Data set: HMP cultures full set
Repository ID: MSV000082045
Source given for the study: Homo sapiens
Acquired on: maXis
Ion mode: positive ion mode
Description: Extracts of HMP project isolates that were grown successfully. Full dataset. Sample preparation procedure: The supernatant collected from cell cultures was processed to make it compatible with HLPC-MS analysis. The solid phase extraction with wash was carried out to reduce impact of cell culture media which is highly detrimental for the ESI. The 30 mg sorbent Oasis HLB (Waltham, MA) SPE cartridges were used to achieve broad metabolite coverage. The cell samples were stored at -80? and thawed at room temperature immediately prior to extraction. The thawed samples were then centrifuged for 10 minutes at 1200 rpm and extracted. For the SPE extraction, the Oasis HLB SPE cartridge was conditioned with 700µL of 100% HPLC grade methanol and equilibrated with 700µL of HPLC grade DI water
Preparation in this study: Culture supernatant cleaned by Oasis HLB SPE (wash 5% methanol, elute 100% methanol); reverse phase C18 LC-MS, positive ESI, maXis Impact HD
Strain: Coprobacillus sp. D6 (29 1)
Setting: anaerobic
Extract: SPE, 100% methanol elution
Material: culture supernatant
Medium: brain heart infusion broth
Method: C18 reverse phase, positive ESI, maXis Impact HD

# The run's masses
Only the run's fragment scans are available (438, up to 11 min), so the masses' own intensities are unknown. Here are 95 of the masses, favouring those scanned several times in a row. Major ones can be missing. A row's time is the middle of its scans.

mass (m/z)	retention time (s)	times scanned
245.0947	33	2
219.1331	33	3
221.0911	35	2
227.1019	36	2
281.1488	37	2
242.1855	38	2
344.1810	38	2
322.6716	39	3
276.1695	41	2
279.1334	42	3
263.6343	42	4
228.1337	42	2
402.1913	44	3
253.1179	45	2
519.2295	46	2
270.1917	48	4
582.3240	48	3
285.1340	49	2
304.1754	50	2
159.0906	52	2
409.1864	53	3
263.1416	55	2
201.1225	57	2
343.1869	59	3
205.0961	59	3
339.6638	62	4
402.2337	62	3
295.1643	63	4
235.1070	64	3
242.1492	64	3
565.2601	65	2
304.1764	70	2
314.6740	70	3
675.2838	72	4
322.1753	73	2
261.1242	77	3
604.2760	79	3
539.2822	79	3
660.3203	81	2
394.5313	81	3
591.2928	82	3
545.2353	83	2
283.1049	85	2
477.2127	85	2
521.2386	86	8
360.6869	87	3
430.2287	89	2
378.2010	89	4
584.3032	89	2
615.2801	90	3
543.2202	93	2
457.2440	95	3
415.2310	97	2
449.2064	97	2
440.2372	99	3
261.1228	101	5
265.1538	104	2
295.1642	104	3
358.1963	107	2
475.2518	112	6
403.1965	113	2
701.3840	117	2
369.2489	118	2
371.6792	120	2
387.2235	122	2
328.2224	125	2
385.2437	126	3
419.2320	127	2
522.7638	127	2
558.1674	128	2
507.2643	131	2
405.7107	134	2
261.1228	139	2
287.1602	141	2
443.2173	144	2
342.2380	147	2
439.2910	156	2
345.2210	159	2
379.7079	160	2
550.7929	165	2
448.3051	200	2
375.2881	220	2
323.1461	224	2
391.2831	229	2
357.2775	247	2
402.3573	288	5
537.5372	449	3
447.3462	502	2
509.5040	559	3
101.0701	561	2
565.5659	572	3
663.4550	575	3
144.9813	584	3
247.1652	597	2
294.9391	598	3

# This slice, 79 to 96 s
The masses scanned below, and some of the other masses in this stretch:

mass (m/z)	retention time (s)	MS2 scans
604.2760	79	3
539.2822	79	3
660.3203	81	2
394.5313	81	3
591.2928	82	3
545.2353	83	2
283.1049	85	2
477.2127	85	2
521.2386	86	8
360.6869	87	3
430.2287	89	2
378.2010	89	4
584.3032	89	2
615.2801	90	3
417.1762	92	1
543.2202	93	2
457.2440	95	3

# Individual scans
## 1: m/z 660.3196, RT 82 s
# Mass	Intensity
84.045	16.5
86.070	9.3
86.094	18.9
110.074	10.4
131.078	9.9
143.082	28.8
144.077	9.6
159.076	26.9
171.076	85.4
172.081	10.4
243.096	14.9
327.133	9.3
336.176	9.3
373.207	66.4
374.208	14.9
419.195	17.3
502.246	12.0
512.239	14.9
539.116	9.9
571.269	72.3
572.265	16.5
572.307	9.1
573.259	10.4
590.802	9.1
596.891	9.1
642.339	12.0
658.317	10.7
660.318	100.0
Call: Ion formula probably C39H42N5O5+.
Peaks: 84.045: C4H6NO+ | 86.070: C3H8N3+ | 143.082: C6H11N2O2+ | 144.077: C5H10N3O2+ | 159.076: C6H11N2O3+ | 171.076: C7H11N2O3+ | 243.096: C10H15N2O5+ | 327.133: C18H19N2O4+ | 336.176: C25H22N+ | 419.195: C25H27N2O4+ | 571.269: C36H35N4O3+ (C3H7NO2 lost) | 572.265: C35H34N5O3+ (C4H8O2 lost) | 660.318: precursor
Chance of each structure for C39H41N5O5 [M+H]+: CNC(C)C(=O)NC1C(=O)N(Cc2c(OC)ccc3ccccc23)c2ccc(C#N)cc2N(C(=O)c2ccc(C(=O)C(C)(C)C)cc2)C1C, p=31% | none of these, p=69%

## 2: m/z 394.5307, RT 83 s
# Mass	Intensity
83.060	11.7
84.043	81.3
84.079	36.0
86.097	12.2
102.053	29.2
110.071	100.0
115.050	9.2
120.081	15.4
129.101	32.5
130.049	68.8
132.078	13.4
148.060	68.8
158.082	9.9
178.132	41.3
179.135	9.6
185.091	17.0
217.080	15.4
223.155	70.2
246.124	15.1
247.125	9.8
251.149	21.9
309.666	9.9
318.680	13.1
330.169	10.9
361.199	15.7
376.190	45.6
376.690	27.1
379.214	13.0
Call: Fragments with one fitting formula: 86.097 C5H12N+, 83.060 C4H7N2+. Formula: undetermined. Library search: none.

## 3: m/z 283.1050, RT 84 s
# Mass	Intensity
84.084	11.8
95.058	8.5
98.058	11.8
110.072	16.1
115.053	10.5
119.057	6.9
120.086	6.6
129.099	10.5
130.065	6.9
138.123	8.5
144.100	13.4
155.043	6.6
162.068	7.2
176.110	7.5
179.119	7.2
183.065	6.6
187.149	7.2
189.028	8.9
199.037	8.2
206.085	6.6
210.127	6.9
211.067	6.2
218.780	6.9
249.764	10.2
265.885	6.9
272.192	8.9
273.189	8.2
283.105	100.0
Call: Composition C14H16N2NaO3+; not identified further. This ion alone may not settle the call.

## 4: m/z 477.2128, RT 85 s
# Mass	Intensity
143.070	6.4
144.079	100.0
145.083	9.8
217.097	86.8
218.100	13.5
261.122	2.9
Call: Ion formula probably C26H29N4O5+.
Peaks: 143.070: C7H11O3+ | 144.079: C10H10N+ | 217.097: C12H13N2O2+

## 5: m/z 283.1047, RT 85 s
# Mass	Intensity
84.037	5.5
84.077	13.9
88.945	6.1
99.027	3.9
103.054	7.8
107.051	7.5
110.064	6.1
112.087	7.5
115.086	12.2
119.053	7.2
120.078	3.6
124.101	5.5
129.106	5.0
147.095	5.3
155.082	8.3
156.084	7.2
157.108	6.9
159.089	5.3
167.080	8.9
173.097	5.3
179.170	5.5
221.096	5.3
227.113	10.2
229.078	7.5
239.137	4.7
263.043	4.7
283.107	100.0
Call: Composition C14H16N2NaO3+; not identified further. This ion alone may not settle the call.

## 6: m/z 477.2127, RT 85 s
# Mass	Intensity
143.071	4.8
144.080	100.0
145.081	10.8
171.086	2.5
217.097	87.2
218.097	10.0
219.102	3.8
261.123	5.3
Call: Ion formula probably C26H29N4O5+.
Peaks: 143.071: C7H11O3+ | 144.080: C10H10N+ | 217.097: C12H13N2O2+ | 218.097: C16H12N+ | 261.123: C14H17N2O3+

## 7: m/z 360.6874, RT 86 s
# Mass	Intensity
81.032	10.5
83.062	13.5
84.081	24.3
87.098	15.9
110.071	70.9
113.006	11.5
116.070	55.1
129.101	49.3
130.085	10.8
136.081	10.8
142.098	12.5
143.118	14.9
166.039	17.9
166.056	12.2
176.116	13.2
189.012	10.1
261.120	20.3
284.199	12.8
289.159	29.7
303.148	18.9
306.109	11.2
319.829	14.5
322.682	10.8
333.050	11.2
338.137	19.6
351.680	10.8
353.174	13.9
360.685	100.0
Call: Fragments with one fitting formula: 143.118 C7H15N2O+, 116.070 C5H10NO2+, 84.081 C5H10N+. Possible markers: 84.081 (lysine or pipecolate immonium). Formula: undetermined. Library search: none.

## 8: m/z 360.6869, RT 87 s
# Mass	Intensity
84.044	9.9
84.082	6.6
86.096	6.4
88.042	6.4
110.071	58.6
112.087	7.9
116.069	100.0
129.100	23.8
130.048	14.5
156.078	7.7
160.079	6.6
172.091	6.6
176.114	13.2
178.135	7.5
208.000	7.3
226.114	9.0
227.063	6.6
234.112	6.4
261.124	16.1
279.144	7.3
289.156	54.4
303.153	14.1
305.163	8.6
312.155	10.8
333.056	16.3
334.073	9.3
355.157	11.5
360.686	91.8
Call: Fragments with one fitting formula: 116.069 C5H10NO2+, 86.096 C5H12N+, 84.082 C5H10N+, 84.044 C4H6NO+. Formula: undetermined. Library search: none.

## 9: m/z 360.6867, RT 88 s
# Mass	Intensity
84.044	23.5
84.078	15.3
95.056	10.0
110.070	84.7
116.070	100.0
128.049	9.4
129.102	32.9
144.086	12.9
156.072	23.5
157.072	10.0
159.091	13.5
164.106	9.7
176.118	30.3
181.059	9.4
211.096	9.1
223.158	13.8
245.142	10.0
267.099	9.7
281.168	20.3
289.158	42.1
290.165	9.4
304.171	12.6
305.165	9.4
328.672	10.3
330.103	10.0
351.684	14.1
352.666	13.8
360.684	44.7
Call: Fragments with one fitting formula: 128.049 C9H6N+, 116.070 C5H10NO2+, 84.044 C4H6NO+. Possible markers: 84.044 (glutamate or glutamine fragment). Formula: undetermined. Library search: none.

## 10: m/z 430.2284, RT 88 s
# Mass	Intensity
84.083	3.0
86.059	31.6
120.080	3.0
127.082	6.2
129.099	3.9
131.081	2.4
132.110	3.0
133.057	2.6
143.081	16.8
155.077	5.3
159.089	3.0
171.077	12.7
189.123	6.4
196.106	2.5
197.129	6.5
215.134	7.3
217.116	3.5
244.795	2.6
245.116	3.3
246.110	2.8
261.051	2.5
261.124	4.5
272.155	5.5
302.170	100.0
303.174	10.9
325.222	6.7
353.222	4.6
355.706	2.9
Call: Ion C18H32N5O7+, likely [M+H]+ of C18H31N5O7; structure open. This scan alone may not settle the call.
Peaks: 86.059: C4H8NO+ | 143.081: C6H11N2O2+ | 171.077: C7H11N2O3+ | 189.123: C8H17N2O3+ | 197.129: C10H17N2O2+ | 272.155: C7H22N5O6+ | 302.170: C13H24N3O5+ | 325.222: C16H29N4O3+

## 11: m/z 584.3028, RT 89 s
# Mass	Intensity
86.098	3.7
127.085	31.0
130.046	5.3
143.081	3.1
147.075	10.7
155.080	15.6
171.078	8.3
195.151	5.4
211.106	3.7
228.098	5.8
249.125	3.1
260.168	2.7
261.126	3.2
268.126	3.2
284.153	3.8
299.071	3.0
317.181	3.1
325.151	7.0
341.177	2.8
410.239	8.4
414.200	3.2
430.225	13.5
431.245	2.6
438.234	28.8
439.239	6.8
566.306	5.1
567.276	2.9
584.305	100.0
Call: Ion C25H42N7O9+, likely [M+H]+ of C25H41N7O9; structure open. This scan alone may not settle the call.
Peaks: 143.081: C6H11N2O2+ | 171.078: C10H9N3+• | 211.106: C10H15N2O3+ | 261.126: C19H17O+ | 284.153: C17H20N2O2+• | 317.181: C13H25N4O5+ | 341.177: C10H25N6O7+ | 431.245: C14H35N6O9+ | 438.234: C20H32N5O6+ | 567.276: C25H39N6O9+ (NH3 lost) | 584.305: precursor

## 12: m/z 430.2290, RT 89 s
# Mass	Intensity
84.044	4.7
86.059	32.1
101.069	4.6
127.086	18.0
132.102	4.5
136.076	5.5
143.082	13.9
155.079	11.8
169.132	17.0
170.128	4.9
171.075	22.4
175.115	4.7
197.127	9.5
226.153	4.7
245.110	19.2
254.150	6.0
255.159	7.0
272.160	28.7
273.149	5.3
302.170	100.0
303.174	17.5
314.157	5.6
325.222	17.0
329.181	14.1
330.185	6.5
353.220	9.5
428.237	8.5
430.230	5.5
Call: Ion C18H32N5O7+, likely [M+H]+ of C18H31N5O7; structure open. This scan alone may not settle the call.
Peaks: 84.044: C4H6NO+ | 86.059: C4H8NO+ | 127.086: C6H11N2O+ | 132.102: C6H14NO2+ | 136.076: C8H10NO+ | 143.082: C6H11N2O2+ | 155.079: C5H9N5O+• | 170.128: C8H16N3O+ | 197.127: C10H17N2O2+ | 226.153: C11H20N3O2+ | 245.110: C5H17N4O7+ | 272.160: C12H22N3O4+ | 302.170: C13H24N3O5+ | 325.222: C16H29N4O3+ | 329.181: C14H25N4O5+ | 353.220: C17H29N4O4+ (CH3NO3 lost) | 430.230: precursor

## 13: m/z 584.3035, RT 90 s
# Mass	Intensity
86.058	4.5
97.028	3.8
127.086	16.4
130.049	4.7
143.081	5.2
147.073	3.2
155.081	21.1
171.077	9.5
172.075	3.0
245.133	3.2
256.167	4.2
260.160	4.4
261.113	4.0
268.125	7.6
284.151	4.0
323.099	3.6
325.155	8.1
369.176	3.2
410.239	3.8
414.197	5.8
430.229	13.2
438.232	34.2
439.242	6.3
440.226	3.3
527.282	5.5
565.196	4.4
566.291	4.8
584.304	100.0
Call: Ion C25H42N7O9+, likely [M+H]+ of C25H41N7O9; structure open.
Peaks: 97.028: C5H5O2+ | 127.086: C6H11N2O+ | 130.049: C5H8NO3+ | 143.081: C6H11N2O2+ | 155.081: C7H11N2O2+ | 171.077: C7H11N2O3+ | 172.075: C11H10NO+ | 245.133: C19H17+ | 268.125: C7H18N5O6+ | 323.099: C13H15N4O6+ | 369.176: C16H25N4O6+ | 414.197: C17H28N5O7+ | 430.229: C18H32N5O7+ | 527.282: C23H39N6O8+ (C2H3NO lost) | 566.291: C25H40N7O8+ (H2O lost) | 584.304: precursor

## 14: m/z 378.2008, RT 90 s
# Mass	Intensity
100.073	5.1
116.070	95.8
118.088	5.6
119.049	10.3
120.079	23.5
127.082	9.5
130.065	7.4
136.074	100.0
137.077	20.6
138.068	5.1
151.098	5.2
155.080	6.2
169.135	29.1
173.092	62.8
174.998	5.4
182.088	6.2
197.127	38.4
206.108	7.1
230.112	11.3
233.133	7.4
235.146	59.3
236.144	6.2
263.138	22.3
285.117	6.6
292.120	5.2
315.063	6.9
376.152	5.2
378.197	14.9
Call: Tentatively Tyr-Val-Pro, CC(C)C(NC(=O)C(N)Cc1ccc(O)cc1)C(=O)N1CCCC1C(=O)O or a related isomer (C19H27N3O5, [M+H]+).
Peaks: 116.070: C5H10NO2+ | 119.049: C8H7O+ | 130.065: C9H8N+ | 136.074: C8H10NO+ | 155.080: C7H11N2O2+ | 173.092: C7H13N2O3+ | 197.127: C10H17N2O2+ | 230.112: C9H16N3O4+ | 233.133: C18H17+ | 235.146: C18H19+ | 236.144: C17H18N+ | 263.138: C14H19N2O3+ | 378.197: precursor

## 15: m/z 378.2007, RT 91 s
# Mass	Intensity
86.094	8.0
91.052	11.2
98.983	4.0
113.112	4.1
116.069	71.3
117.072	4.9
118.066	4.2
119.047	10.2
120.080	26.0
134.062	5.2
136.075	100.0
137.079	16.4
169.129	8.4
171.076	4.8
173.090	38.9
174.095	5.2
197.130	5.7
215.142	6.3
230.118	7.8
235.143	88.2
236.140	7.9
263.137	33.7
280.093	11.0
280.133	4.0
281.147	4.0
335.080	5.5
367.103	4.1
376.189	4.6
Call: Tentatively Tyr-Val-Pro, CC(C)C(NC(=O)C(N)Cc1ccc(O)cc1)C(=O)N1CCCC1C(=O)O or a related isomer (C19H27N3O5, [M+H]+).
Peaks: 119.047: C6H5N3+• | 136.075: C8H10NO+ | 171.076: C7H11N2O3+ | 173.090: C7H13N2O3+ | 215.142: C15H19O+ | 230.118: C14H16NO2+ | 235.143: C13H19N2O2+ | 236.140: C12H18N3O2+ | 263.137: C14H19N2O3+ | 280.093: C12H14N3O5+ (C7H14 lost) | 280.133: C18H18NO2+ | 281.147: C14H21N2O4+ (C5H7NO lost)

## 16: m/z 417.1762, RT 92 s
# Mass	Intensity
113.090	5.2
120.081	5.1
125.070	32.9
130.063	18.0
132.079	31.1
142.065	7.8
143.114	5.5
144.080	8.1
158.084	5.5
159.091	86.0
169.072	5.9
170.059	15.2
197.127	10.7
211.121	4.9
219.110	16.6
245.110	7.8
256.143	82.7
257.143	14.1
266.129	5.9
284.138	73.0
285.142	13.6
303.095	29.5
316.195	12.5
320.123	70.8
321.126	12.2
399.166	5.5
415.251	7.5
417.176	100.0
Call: [M+H]+ of C20H24N4O6; probably O=C(O)CC(NC(=O)C(Cc1c[nH]c2ccccc12)NC(=O)C1CCCN1)C(=O)O or a near isomer.
Peaks: 125.070: C6H9N2O+ | 142.065: C10H8N+ | 144.080: C10H10N+ | 159.091: C10H11N2+ | 169.072: C6H9N4O2+ | 170.059: C11H8NO+ | 197.127: C10H17N2O2+ | 256.143: C15H18N3O+ | 266.129: C16H16N3O+ | 284.138: C16H18N3O2+ | 303.095: C15H15N2O5+ | 320.123: C15H18N3O5+ (C5H7NO lost) | 399.166: C20H23N4O5+ (H2O lost) | 417.176: precursor

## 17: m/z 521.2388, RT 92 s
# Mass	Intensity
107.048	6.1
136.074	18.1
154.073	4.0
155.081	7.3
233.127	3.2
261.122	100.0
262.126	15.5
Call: Composition C28H33N4O6+; not identified further.
Peaks: 107.048: C7H7O+ | 136.074: C8H10NO+ | 155.081: C7H11N2O2+ | 261.122: C14H17N2O3+

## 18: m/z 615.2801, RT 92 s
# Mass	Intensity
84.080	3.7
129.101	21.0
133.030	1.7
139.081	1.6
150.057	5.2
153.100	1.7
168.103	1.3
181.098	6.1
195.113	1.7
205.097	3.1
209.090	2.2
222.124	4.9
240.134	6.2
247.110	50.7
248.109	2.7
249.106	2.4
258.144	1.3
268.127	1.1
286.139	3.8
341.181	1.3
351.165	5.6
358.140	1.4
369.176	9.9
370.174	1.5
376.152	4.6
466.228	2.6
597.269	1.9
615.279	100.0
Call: Ion C26H43N6O9S+, likely [M+H]+ of C26H42N6O9S; structure open. Likely class: Polypeptides.
Peaks: 84.080: C5H10N+ | 129.101: C6H13N2O+ | 150.057: C5H12NO2S+ | 181.098: C9H13N2O2+ | 205.097: C11H13N2O2+ | 222.124: C11H16N3O2+ | 240.134: C11H18N3O3+ | 248.109: C14H18NOS+ | 286.139: C12H20N3O5+ | 615.279: precursor
Chance of each structure for C26H42N6O9S [M+H]+: CSCCC(NC(=O)C1CCCN1C(=O)C(CCC(=O)O)NC(=O)C(CCCCN)NC(=O)C1CCC(=O)N1)C(=O)O (in silico), p=23% | none of these, p=77%

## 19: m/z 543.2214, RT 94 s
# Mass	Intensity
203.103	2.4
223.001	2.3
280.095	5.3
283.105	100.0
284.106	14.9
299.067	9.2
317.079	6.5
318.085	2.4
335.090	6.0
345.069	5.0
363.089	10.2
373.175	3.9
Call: Composition C28H32N4NaO6+; not identified further. Likely class: Carboxylic acids and derivatives.

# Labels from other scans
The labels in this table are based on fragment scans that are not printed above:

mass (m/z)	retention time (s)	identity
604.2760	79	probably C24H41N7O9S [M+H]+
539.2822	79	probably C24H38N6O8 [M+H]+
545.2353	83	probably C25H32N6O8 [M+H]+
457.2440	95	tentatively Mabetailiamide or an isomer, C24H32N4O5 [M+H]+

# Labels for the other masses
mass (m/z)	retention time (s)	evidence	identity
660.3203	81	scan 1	tentatively C39H42N5O5+
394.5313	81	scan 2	unassigned
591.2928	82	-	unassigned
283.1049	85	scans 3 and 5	probably C14H16N2NaO3+
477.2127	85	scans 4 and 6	tentatively C26H29N4O5+
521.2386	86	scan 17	C28H33N4O6+
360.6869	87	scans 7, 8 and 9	unassigned
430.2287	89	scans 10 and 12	probably C18H31N5O7 [M+H]+
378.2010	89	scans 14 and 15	tentatively Tyr-Val-Pro or an isomer, C19H27N3O5 [M+H]+
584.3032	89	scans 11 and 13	probably C25H41N7O9 [M+H]+
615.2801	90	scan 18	probably C26H42N6O9S [M+H]+
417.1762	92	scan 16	likely O=C(O)CC(NC(=O)C(Cc1c[nH]c2ccccc12)NC(=O)C1CCCN1)C(=O)O or an isomer, C20H24N4O6 [M+H]+
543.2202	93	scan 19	C28H32N4NaO6+